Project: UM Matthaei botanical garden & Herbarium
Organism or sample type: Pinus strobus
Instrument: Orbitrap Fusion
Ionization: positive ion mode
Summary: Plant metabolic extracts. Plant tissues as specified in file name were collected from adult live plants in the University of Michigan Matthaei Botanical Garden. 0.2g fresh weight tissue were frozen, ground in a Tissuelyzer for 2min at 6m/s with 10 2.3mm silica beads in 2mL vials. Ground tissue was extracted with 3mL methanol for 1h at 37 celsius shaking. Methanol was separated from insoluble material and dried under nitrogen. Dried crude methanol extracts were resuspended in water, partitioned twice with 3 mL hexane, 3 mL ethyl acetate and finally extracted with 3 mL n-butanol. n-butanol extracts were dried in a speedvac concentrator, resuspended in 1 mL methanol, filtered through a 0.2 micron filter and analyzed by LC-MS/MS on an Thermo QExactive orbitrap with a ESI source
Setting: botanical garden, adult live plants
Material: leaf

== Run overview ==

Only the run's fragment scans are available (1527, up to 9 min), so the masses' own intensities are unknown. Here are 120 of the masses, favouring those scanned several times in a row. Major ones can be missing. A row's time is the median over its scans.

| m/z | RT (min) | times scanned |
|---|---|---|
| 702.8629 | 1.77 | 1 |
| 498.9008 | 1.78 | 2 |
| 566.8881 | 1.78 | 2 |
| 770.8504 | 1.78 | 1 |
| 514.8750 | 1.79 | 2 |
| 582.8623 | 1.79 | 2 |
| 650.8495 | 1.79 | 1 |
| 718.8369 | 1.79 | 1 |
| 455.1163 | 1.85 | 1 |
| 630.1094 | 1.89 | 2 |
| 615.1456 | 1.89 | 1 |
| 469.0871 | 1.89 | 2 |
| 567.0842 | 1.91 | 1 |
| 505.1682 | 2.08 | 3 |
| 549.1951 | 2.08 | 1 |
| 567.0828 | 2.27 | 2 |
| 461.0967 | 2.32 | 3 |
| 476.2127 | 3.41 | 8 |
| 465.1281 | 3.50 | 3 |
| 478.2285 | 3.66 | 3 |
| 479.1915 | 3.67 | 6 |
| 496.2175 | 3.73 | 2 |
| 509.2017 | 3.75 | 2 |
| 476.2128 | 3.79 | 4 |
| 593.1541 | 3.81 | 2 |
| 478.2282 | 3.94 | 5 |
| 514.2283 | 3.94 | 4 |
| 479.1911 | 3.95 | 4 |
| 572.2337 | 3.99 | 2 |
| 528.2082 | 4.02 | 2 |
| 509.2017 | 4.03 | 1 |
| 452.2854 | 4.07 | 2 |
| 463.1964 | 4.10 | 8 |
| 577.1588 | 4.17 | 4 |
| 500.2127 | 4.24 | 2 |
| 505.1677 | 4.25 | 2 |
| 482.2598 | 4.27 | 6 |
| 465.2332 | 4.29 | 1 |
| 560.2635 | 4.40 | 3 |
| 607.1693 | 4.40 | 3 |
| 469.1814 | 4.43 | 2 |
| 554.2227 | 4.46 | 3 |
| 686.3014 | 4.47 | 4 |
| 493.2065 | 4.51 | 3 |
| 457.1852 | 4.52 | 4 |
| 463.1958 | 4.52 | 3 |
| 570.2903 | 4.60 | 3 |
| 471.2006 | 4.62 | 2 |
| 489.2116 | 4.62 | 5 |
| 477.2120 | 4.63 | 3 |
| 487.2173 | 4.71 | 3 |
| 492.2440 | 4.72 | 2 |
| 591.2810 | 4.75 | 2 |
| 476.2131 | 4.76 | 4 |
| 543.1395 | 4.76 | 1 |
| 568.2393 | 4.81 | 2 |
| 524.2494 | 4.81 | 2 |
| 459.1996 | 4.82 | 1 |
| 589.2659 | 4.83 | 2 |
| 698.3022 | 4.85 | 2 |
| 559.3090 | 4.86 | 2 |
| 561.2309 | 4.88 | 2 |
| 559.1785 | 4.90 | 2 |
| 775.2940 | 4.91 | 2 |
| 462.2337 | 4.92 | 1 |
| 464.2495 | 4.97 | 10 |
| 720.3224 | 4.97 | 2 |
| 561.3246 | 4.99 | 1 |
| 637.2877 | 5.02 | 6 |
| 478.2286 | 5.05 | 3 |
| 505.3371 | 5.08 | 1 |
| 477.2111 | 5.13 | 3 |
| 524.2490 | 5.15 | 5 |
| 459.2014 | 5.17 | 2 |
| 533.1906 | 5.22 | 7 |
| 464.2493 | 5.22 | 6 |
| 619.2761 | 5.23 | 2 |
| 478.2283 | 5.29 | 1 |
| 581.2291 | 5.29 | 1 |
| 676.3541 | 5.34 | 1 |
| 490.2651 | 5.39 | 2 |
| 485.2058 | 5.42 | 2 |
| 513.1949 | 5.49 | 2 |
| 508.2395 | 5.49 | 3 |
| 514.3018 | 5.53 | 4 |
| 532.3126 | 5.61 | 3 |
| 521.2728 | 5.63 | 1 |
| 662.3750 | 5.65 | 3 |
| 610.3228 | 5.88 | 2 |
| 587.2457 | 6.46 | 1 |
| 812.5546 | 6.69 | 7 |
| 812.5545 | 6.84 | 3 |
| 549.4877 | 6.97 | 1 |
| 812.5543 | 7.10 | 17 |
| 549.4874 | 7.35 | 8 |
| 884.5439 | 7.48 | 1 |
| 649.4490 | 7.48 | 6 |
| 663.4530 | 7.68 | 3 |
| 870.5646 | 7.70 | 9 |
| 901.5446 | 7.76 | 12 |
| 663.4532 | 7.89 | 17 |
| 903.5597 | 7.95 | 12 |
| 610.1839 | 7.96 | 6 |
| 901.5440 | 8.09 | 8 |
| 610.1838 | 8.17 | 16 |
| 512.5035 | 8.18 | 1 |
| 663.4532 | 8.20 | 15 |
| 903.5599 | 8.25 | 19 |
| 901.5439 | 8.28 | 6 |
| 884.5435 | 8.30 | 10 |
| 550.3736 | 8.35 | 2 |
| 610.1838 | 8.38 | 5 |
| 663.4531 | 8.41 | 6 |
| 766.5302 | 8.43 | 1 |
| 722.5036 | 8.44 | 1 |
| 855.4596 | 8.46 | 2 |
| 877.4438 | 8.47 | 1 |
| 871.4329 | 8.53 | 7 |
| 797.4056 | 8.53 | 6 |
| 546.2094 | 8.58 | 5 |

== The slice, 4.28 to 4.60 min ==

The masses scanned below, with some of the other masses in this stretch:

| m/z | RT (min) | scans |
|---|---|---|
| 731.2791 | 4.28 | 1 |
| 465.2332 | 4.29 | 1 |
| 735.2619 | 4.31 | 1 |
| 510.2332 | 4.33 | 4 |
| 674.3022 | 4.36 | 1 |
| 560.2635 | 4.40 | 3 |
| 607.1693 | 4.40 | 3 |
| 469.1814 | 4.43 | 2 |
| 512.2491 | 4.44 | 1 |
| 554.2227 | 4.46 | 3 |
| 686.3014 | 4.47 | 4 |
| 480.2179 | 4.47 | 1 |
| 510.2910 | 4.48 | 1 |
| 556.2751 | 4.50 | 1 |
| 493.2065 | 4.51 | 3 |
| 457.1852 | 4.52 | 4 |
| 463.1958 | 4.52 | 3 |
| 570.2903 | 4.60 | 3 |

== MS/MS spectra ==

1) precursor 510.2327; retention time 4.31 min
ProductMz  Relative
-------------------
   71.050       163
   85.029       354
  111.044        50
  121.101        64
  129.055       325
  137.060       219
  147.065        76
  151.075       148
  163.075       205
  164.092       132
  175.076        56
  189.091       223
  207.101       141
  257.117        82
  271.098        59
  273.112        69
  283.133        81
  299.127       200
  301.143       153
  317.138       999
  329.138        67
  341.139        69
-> Massonianoside B, COc1cc(C2Oc3c(O)cc(CCCO)cc3C2CO)ccc1OC1OC(C)C(O)C(O)C1O or a close isomer (C25H32O10, [M+NH4]+). Estimated probability 0.91.
Peak formulas, by exact mass: 71.050 C4H7O+; 85.029 C4H5O2+; 111.044 C6H7O2+; 121.101 C9H13+; 129.055 C6H9O3+; 137.060 C8H9O2+; 147.065 C6H11O4+; 151.075 C9H11O2+; 163.075 C10H11O2+; 164.092 C6H14NO4+; 175.076 C11H11O2+; 189.091 C12H13O2+; 257.117 C16H17O3+; 273.112 C16H17O4+; 283.133 C18H19O3+; 299.127 C18H19O4+; 301.143 C18H21O4+; 317.138 C18H21O5+ loss of C7H15NO5; 329.138 C19H21O5+ loss of C6H15NO5
Chance of each structure for C25H32O10 [M+NH4]+: Massonianoside B, COc1cc(C2Oc3c(O)cc(CCCO)cc3C2CO)ccc1OC1OC(C)C(O)C(O)C1O 0.42; COc1cc(C2Oc3c(O)cc(CCCO)cc3C2COC2OC(C)C(O)C(O)C2O)ccc1O 0.06; not listed 0.52

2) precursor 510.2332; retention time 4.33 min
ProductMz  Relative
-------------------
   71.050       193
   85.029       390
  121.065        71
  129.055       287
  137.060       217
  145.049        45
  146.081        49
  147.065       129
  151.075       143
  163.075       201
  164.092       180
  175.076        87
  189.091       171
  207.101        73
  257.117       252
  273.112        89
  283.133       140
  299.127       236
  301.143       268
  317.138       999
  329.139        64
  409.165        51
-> Likely Massonianoside B, COc1cc(C2Oc3c(O)cc(CCCO)cc3C2CO)ccc1OC1OC(C)C(O)C(O)C1O or a close isomer (C25H32O10, [M+NH4]+). Estimated probability 0.90.
Peak formulas, by exact mass: 71.050 C4H7O+; 85.029 C4H5O2+; 121.065 C8H9O+; 129.055 C6H9O3+; 137.060 C8H9O2+; 145.049 C6H9O4+; 147.065 C6H11O4+; 151.075 C9H11O2+; 163.075 C10H11O2+; 164.092 C6H14NO4+; 175.076 C11H11O2+; 189.091 C12H13O2+; 207.101 C12H15O3+; 257.117 C16H17O3+; 273.112 C16H17O4+; 283.133 C18H19O3+; 299.127 C18H19O4+; 301.143 C18H21O4+; 317.138 C18H21O5+ loss of C7H15NO5; 329.139 C19H21O5+ loss of C6H15NO5; 409.165 C24H25O6+
Chance of each structure for C25H32O10 [M+NH4]+: Massonianoside B, COc1cc(C2Oc3c(O)cc(CCCO)cc3C2CO)ccc1OC1OC(C)C(O)C(O)C1O 0.42; COc1cc(C2Oc3c(O)cc(CCCO)cc3C2COC2OC(C)C(O)C(O)C2O)ccc1O 0.06; not listed 0.52

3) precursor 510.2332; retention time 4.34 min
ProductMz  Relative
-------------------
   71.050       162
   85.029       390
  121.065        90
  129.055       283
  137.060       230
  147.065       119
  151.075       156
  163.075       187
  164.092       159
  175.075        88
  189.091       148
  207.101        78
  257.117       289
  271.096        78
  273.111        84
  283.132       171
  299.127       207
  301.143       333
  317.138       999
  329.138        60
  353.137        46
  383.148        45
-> Likely Massonianoside B, COc1cc(C2Oc3c(O)cc(CCCO)cc3C2CO)ccc1OC1OC(C)C(O)C(O)C1O or a close isomer (C25H32O10, [M+NH4]+). Estimated probability 0.90.
Peak formulas, by exact mass: 71.050 C4H7O+; 85.029 C4H5O2+; 121.065 C8H9O+; 129.055 C6H9O3+; 137.060 C8H9O2+; 147.065 C6H11O4+; 151.075 C9H11O2+; 163.075 C10H11O2+; 164.092 C6H14NO4+; 175.075 C11H11O2+; 189.091 C12H13O2+; 207.101 C12H15O3+; 257.117 C16H17O3+; 271.096 C16H15O4+; 273.111 C16H17O4+; 283.132 C18H19O3+; 299.127 C18H19O4+; 301.143 C18H21O4+; 317.138 C18H21O5+ loss of C7H15NO5; 329.138 C19H21O5+ loss of C6H15NO5; 383.148 C22H23O6+
Chance of each structure for C25H32O10 [M+NH4]+: Massonianoside B, COc1cc(C2Oc3c(O)cc(CCCO)cc3C2CO)ccc1OC1OC(C)C(O)C(O)C1O 0.42; COc1cc(C2Oc3c(O)cc(CCCO)cc3C2COC2OC(C)C(O)C(O)C2O)ccc1O 0.06; not listed 0.52

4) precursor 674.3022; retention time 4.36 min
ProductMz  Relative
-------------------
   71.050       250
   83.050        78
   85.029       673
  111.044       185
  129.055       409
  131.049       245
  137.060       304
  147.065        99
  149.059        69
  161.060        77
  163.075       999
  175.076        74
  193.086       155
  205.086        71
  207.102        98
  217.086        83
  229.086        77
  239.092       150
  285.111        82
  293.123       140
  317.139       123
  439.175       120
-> Tentative composition C31H48NO15+. Estimated probability 0.58.
Peak formulas, by exact mass: 71.050 C4H7O+; 83.050 C5H7O+; 85.029 C4H5O2+; 111.044 C6H7O2+; 129.055 C6H9O3+; 131.049 C9H7O+; 137.060 C8H9O2+; 147.065 C6H11O4+; 149.059 C9H9O2+; 161.060 C10H9O2+; 163.075 C10H11O2+; 175.076 C11H11O2+; 193.086 C11H13O3+; 205.086 C12H13O3+; 207.102 C12H15O3+; 217.086 C13H13O3+; 229.086 C14H13O3+; 239.092 C12H15O5+; 293.123 C12H21O8+; 317.139 C18H21O5+
Chance of each structure for C31H44O15 [M+NH4]+: COc1cc(CC(COC2OC(CO)C(O)C(O)C2O)C(COC2OC(CO)C(O)C(O)C2O)Cc2ccc(O)cc2)ccc1O 0.14; not listed 0.86

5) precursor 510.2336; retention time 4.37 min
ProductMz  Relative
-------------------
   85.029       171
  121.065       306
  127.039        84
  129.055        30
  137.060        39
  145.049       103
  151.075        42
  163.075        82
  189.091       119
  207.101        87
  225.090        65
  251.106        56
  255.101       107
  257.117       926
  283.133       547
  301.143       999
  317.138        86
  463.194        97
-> Level 3: related to the [M+NH4]+ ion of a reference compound, COc1ccc(C2Oc3c(OC)cc(CCCO)cc3C2COC2OC(CO)C(O)C(O)C2O)cc1OC, with -C2H4O (-44.0262 Da). So [M+NH4]+ of C25H32O10. The link is tentative.
Peak formulas, by exact mass: 85.029 C4H5O2+; 121.065 C8H9O+; 137.060 C8H9O2+; 151.075 C9H11O2+; 163.075 C10H11O2+; 189.091 C12H13O2+; 207.101 C12H15O3+; 225.090 C15H13O2+; 251.106 C17H15O2+; 255.101 C16H15O3+; 257.117 C16H17O3+; 283.133 C18H19O3+; 301.143 C18H21O4+

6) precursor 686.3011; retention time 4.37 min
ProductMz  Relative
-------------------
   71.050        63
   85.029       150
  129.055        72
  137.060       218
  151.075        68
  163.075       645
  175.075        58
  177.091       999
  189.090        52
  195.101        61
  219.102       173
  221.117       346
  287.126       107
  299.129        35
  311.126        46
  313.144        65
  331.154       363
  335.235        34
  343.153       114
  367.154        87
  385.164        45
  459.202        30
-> C32H48NO15+; most likely C32H44O15 as [M+NH4]+. No structure assigned. Estimated probability 0.97.
Peak formulas, by exact mass: 71.050 C4H7O+; 85.029 C4H5O2+; 129.055 C6H9O3+; 137.060 C8H9O2+; 151.075 C9H11O2+; 163.075 C10H11O2+; 175.075 C11H11O2+; 177.091 C11H13O2+; 195.101 C11H15O3+; 219.102 C13H15O3+; 221.117 C13H17O3+; 313.144 C19H21O4+; 331.154 C19H23O5+; 343.153 C20H23O5+; 367.154 C22H23O5+; 385.164 C22H25O6+
Chance of each structure for C32H44O15 [M+NH4]+: COc1cc(C2Oc3c(OC)cc(CCCO)cc3C2COC2OC(COC3OC(C)C(O)C(O)C3O)C(O)C(O)C2O)ccc1O 0.18; COc1cc(C2Oc3c(OC)cc(CCCOC4OC(CO)C(O)C(O)C4O)cc3C2COC2OC(C)C(O)C(O)C2O)ccc1O 0.14; COc1cc(C2Oc3c(OC)cc(CCCO)cc3C2COC2OC(CO)C(O)C(O)C2O)ccc1OC1OC(C)C(O)C(O)C1O (in silico) 0.06; not listed 0.62

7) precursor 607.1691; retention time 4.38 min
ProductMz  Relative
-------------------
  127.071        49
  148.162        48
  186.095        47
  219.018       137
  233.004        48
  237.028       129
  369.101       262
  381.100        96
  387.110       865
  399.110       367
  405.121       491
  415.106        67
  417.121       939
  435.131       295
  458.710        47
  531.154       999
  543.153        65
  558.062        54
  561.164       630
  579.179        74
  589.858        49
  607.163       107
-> Tentative composition C28H31O15+. A better scan would help confirm this.

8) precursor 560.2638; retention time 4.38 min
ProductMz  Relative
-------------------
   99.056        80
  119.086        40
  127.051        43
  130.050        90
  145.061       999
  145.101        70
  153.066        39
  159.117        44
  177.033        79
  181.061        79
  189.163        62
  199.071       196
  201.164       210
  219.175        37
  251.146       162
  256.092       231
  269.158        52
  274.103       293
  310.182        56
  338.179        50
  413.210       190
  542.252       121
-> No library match. Formula: undetermined. Low-mass fragments fit 145.101 C11H13+, 145.061 C5H9N2O3+, 130.050 C5H8NO3+, 99.056 C4H7N2O+.

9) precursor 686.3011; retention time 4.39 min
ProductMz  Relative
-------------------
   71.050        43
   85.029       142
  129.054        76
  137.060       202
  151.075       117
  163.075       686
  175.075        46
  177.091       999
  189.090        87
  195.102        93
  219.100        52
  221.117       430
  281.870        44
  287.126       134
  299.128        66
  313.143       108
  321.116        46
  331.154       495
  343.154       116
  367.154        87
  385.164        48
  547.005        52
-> C32H48NO15+; most likely C32H44O15 as [M+NH4]+. No structure assigned. Estimated probability 0.97. Likely class: 2-arylbenzofuran flavonoids.
Peak formulas, by exact mass: 71.050 C4H7O+; 85.029 C4H5O2+; 129.054 C6H9O3+; 137.060 C8H9O2+; 151.075 C9H11O2+; 163.075 C10H11O2+; 175.075 C11H11O2+; 177.091 C11H13O2+; 189.090 C12H13O2+; 195.102 C11H15O3+; 221.117 C13H17O3+; 299.128 C18H19O4+; 313.143 C19H21O4+; 331.154 C19H23O5+; 343.154 C20H23O5+; 367.154 C22H23O5+; 385.164 C22H25O6+
Chance of each structure for C32H44O15 [M+NH4]+: COc1cc(C2Oc3c(OC)cc(CCCO)cc3C2COC2OC(COC3OC(C)C(O)C(O)C3O)C(O)C(O)C2O)ccc1O 0.18; COc1cc(C2Oc3c(OC)cc(CCCOC4OC(CO)C(O)C(O)C4O)cc3C2COC2OC(C)C(O)C(O)C2O)ccc1O 0.14; COc1cc(C2Oc3c(OC)cc(CCCO)cc3C2COC2OC(CO)C(O)C(O)C2O)ccc1OC1OC(C)C(O)C(O)C1O (in silico) 0.06; not listed 0.62

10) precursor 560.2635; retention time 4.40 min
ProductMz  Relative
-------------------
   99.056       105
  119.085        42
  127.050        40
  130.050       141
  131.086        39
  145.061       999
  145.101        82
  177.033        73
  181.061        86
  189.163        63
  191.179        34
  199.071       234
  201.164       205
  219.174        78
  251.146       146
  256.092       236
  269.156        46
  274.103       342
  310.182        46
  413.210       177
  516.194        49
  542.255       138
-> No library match. Formula: undetermined. Precursor loses H2O to 542.255. Low-mass fragments fit 145.101 C11H13+, 145.061 C5H9N2O3+, 130.050 C5H8NO3+, 99.056 C4H7N2O+.

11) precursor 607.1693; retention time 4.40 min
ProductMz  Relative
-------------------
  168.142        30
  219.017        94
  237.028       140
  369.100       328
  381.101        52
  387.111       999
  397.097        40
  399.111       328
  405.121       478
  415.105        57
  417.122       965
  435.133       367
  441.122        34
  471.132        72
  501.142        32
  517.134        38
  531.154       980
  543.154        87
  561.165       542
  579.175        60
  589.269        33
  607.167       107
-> Tentative composition C28H31O15+. A better scan would help confirm this.

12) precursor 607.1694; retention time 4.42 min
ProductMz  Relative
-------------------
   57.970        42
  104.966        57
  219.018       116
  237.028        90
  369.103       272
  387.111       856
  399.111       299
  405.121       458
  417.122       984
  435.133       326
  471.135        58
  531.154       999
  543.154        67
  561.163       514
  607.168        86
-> Tentative composition C28H31O15+. A better scan would help confirm this.

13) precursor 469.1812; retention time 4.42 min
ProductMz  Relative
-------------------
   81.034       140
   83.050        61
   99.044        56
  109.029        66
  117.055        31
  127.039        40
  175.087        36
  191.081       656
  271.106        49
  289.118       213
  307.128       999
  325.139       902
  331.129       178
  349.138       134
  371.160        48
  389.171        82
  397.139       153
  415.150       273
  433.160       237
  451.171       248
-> Tentative composition C21H29N2O10+. Estimated probability 0.85.
Peak formulas, by exact mass: 81.034 C5H5O+; 83.050 C5H7O+; 99.044 C5H7O2+; 109.029 C6H5O2+; 191.081 C10H11N2O2+; 289.118 C15H17N2O4+ loss of C6H12O6; 307.128 C15H19N2O5+ loss of C6H10O5; 325.139 C15H21N2O6+ loss of C6H8O4; 331.129 C17H19N2O5+ loss of C4H10O5; 349.138 C17H21N2O6+ loss of C4H8O4; 371.160 C20H23N2O5+; 389.171 C20H25N2O6+ loss of CH4O4; 397.139 C21H21N2O6+; 415.150 C21H23N2O7+ loss of 3 H2O; 433.160 C21H25N2O8+ loss of 2 H2O; 451.171 C21H27N2O9+ loss of H2O

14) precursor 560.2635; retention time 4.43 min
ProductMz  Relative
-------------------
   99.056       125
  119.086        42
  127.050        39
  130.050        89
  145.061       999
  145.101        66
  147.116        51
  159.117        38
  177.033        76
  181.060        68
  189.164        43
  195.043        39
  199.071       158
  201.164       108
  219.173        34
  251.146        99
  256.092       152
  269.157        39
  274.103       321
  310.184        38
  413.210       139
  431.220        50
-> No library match. Formula: undetermined. Low-mass fragments fit 147.116 C11H15+, 145.101 C11H13+, 145.061 C5H9N2O3+, 130.050 C5H8NO3+, 99.056 C4H7N2O+.

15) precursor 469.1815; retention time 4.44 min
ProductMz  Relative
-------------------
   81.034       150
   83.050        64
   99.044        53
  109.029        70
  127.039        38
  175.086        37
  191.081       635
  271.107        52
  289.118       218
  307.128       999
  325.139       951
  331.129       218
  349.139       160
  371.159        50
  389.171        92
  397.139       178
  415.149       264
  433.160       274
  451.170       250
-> Tentative composition C21H29N2O10+. Estimated probability 0.85.
Peak formulas, by exact mass: 81.034 C5H5O+; 83.050 C5H7O+; 99.044 C5H7O2+; 109.029 C6H5O2+; 191.081 C10H11N2O2+; 271.107 C15H15N2O3+ loss of C6H14O7; 289.118 C15H17N2O4+ loss of C6H12O6; 307.128 C15H19N2O5+ loss of C6H10O5; 325.139 C15H21N2O6+ loss of C6H8O4; 331.129 C17H19N2O5+ loss of C4H10O5; 349.139 C17H21N2O6+ loss of C4H8O4; 371.159 C20H23N2O5+; 389.171 C20H25N2O6+ loss of CH4O4; 397.139 C21H21N2O6+; 415.149 C21H23N2O7+ loss of 3 H2O; 433.160 C21H25N2O8+ loss of 2 H2O; 451.170 C21H27N2O9+ loss of H2O

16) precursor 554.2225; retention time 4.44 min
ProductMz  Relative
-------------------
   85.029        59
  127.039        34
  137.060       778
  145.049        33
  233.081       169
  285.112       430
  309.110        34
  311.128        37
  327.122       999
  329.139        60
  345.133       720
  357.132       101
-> C26H36NO12+; most likely C26H32O12 as [M+NH4]+. No structure assigned. Estimated probability 0.97. Likely class: 2-arylbenzofuran flavonoids.
Peak formulas, by exact mass: 85.029 C4H5O2+; 137.060 C8H9O2+; 233.081 C13H13O4+; 285.112 C17H17O4+; 327.122 C19H19O5+; 329.139 C19H21O5+; 345.133 C19H21O6+; 357.132 C20H21O6+ loss of C6H15NO6

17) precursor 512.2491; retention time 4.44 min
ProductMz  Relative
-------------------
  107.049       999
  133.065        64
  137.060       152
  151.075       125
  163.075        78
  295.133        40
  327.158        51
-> Tentative composition C25H38NO10+. Estimated probability 0.83.
Peak formulas, by exact mass: 107.049 C7H7O+; 133.065 C9H9O+; 137.060 C8H9O2+; 151.075 C9H11O2+; 163.075 C10H11O2+
Chance of each structure for C25H34O10 [M+NH4]+: COc1cc(CC(CO)C(CO)Cc2ccc(OC3OCC(O)C(O)C3O)c(OC)c2)ccc1O 0.17; COc1cc(CCC(CC(O)C(O)Cc2ccc(O)cc2)OC2OCC(O)C(O)C2O)ccc1O 0.09; OCC1OC(OC(CCCc2ccc(O)cc2)C(O)CCc2ccc(O)c(O)c2)C(O)C(O)C1O 0.04; COc1cc(CCC(COC2OC(CO)C(O)C(O)C2O)Cc2ccc(O)c(OC)c2)ccc1O 0.04; OCC1OC(OC(CCc2ccc(O)c(O)c2)C(O)CCCc2ccc(O)cc2)C(O)C(O)C1O 0.03; not listed 0.63

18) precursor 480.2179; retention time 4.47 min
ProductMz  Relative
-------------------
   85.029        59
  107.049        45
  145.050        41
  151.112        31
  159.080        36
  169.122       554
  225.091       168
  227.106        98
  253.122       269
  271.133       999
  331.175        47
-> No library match. Tentative formulas, best first: C31H30NO4+ 0.61. The first would be C31H29NO4 as [M+H]+. Assuming C31H30NO4+: fragments: 271.133 C17H19O3+, 253.122 C17H17O2+, 227.106 C15H15O2+, 225.091 C15H13O2+, 169.122 C10H17O2+, 145.050 C6H9O4+, 107.049 C7H7O+, 85.029 C4H5O2+.

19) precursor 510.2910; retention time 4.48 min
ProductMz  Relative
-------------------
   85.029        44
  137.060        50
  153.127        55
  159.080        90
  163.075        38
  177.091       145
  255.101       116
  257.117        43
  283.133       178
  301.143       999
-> Composition C23H44NO11+; not identified further. A better scan would help confirm this. Much of the strong signal is not assigned to this ion.

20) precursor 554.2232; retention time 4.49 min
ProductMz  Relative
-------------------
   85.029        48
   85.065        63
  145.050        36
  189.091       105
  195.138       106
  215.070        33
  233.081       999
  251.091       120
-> C26H36NO12+; most likely C26H32O12 as [M+NH4]+. No structure assigned. Estimated probability 0.97. Likely class: Lignan glycosides.
Peak formulas, by exact mass: 85.029 C4H5O2+; 85.065 C5H9O+; 189.091 C12H13O2+; 195.138 C12H19O2+; 233.081 C13H13O4+; 251.091 C13H15O5+

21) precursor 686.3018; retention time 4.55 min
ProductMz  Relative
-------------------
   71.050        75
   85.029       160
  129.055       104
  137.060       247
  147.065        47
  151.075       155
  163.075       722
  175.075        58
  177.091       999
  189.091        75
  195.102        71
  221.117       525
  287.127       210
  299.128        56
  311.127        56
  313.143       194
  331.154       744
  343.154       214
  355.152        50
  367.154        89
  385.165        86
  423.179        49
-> C32H48NO15+; most likely C32H44O15 as [M+NH4]+. No structure assigned. Estimated probability 0.97. Likely class: 2-arylbenzofuran flavonoids.
Peak formulas, by exact mass: 71.050 C4H7O+; 85.029 C4H5O2+; 129.055 C6H9O3+; 137.060 C8H9O2+; 147.065 C6H11O4+; 151.075 C9H11O2+; 163.075 C10H11O2+; 175.075 C11H11O2+; 177.091 C11H13O2+; 189.091 C12H13O2+; 195.102 C11H15O3+; 221.117 C13H17O3+; 287.127 C17H19O4+; 299.128 C18H19O4+; 311.127 C19H19O4+; 313.143 C19H21O4+; 331.154 C19H23O5+; 343.154 C20H23O5+; 367.154 C22H23O5+; 385.165 C22H25O6+
Chance of each structure for C32H44O15 [M+NH4]+: COc1cc(C2Oc3c(OC)cc(CCCO)cc3C2COC2OC(COC3OC(C)C(O)C(O)C3O)C(O)C(O)C2O)ccc1O 0.18; COc1cc(C2Oc3c(OC)cc(CCCOC4OC(CO)C(O)C(O)C4O)cc3C2COC2OC(C)C(O)C(O)C2O)ccc1O 0.14; COc1cc(C2Oc3c(OC)cc(CCCO)cc3C2COC2OC(CO)C(O)C(O)C2O)ccc1OC1OC(C)C(O)C(O)C1O (in silico) 0.06; not listed 0.62

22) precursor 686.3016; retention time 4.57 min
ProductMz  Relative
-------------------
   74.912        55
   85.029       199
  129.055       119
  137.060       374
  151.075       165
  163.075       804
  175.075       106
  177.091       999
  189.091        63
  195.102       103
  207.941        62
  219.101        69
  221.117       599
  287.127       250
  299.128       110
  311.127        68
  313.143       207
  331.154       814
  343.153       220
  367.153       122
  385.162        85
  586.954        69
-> C32H48NO15+; most likely C32H44O15 as [M+NH4]+. No structure assigned. Estimated probability 0.97. Likely class: 2-arylbenzofuran flavonoids.
Peak formulas, by exact mass: 85.029 C4H5O2+; 129.055 C6H9O3+; 137.060 C8H9O2+; 151.075 C9H11O2+; 163.075 C10H11O2+; 175.075 C11H11O2+; 177.091 C11H13O2+; 189.091 C12H13O2+; 195.102 C11H15O3+; 219.101 C13H15O3+; 221.117 C13H17O3+; 287.127 C17H19O4+; 299.128 C18H19O4+; 311.127 C19H19O4+; 313.143 C19H21O4+; 331.154 C19H23O5+; 343.153 C20H23O5+; 367.153 C22H23O5+
Chance of each structure for C32H44O15 [M+NH4]+: COc1cc(C2Oc3c(OC)cc(CCCO)cc3C2COC2OC(COC3OC(C)C(O)C(O)C3O)C(O)C(O)C2O)ccc1O 0.18; COc1cc(C2Oc3c(OC)cc(CCCOC4OC(CO)C(O)C(O)C4O)cc3C2COC2OC(C)C(O)C(O)C2O)ccc1O 0.14; COc1cc(C2Oc3c(OC)cc(CCCO)cc3C2COC2OC(CO)C(O)C(O)C2O)ccc1OC1OC(C)C(O)C(O)C1O (in silico) 0.06; not listed 0.62

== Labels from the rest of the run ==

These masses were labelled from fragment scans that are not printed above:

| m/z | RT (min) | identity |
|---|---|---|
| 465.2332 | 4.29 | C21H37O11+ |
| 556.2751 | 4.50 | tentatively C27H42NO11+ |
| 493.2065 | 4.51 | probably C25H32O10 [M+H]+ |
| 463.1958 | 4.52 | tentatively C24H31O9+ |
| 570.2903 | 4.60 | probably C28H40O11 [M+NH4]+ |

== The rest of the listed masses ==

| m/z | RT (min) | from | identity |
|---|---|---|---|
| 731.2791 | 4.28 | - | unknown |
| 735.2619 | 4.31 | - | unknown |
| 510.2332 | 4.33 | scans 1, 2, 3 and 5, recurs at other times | Massonianoside B or an isomer, C25H32O10 [M+NH4]+ (perhaps background, or a peak's tail) |
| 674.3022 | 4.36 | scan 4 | tentatively C31H48NO15+ |
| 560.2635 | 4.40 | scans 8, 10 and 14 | unknown |
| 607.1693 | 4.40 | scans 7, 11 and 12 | tentatively C28H31O15+ |
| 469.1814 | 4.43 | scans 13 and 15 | tentatively C21H29N2O10+ |
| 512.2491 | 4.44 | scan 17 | tentatively C25H38NO10+ |
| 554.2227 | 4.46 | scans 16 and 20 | probably C26H32O12 [M+NH4]+ |
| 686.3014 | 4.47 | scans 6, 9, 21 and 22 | probably C32H44O15 [M+NH4]+ |
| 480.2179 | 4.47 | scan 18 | unknown |
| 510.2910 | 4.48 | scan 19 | probably C23H44NO11+ (the spectrum may be mixed) |
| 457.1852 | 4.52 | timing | probably [M+H-2H2O]+ of the molecule that gives 493.2065 (C25H32O10) |

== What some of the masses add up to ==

- At 4.51 min, 2 masses probably come from one molecule, C25H32O10: 493.2065 [M+H]+ and 457.1852 [M+H-2H2O]+.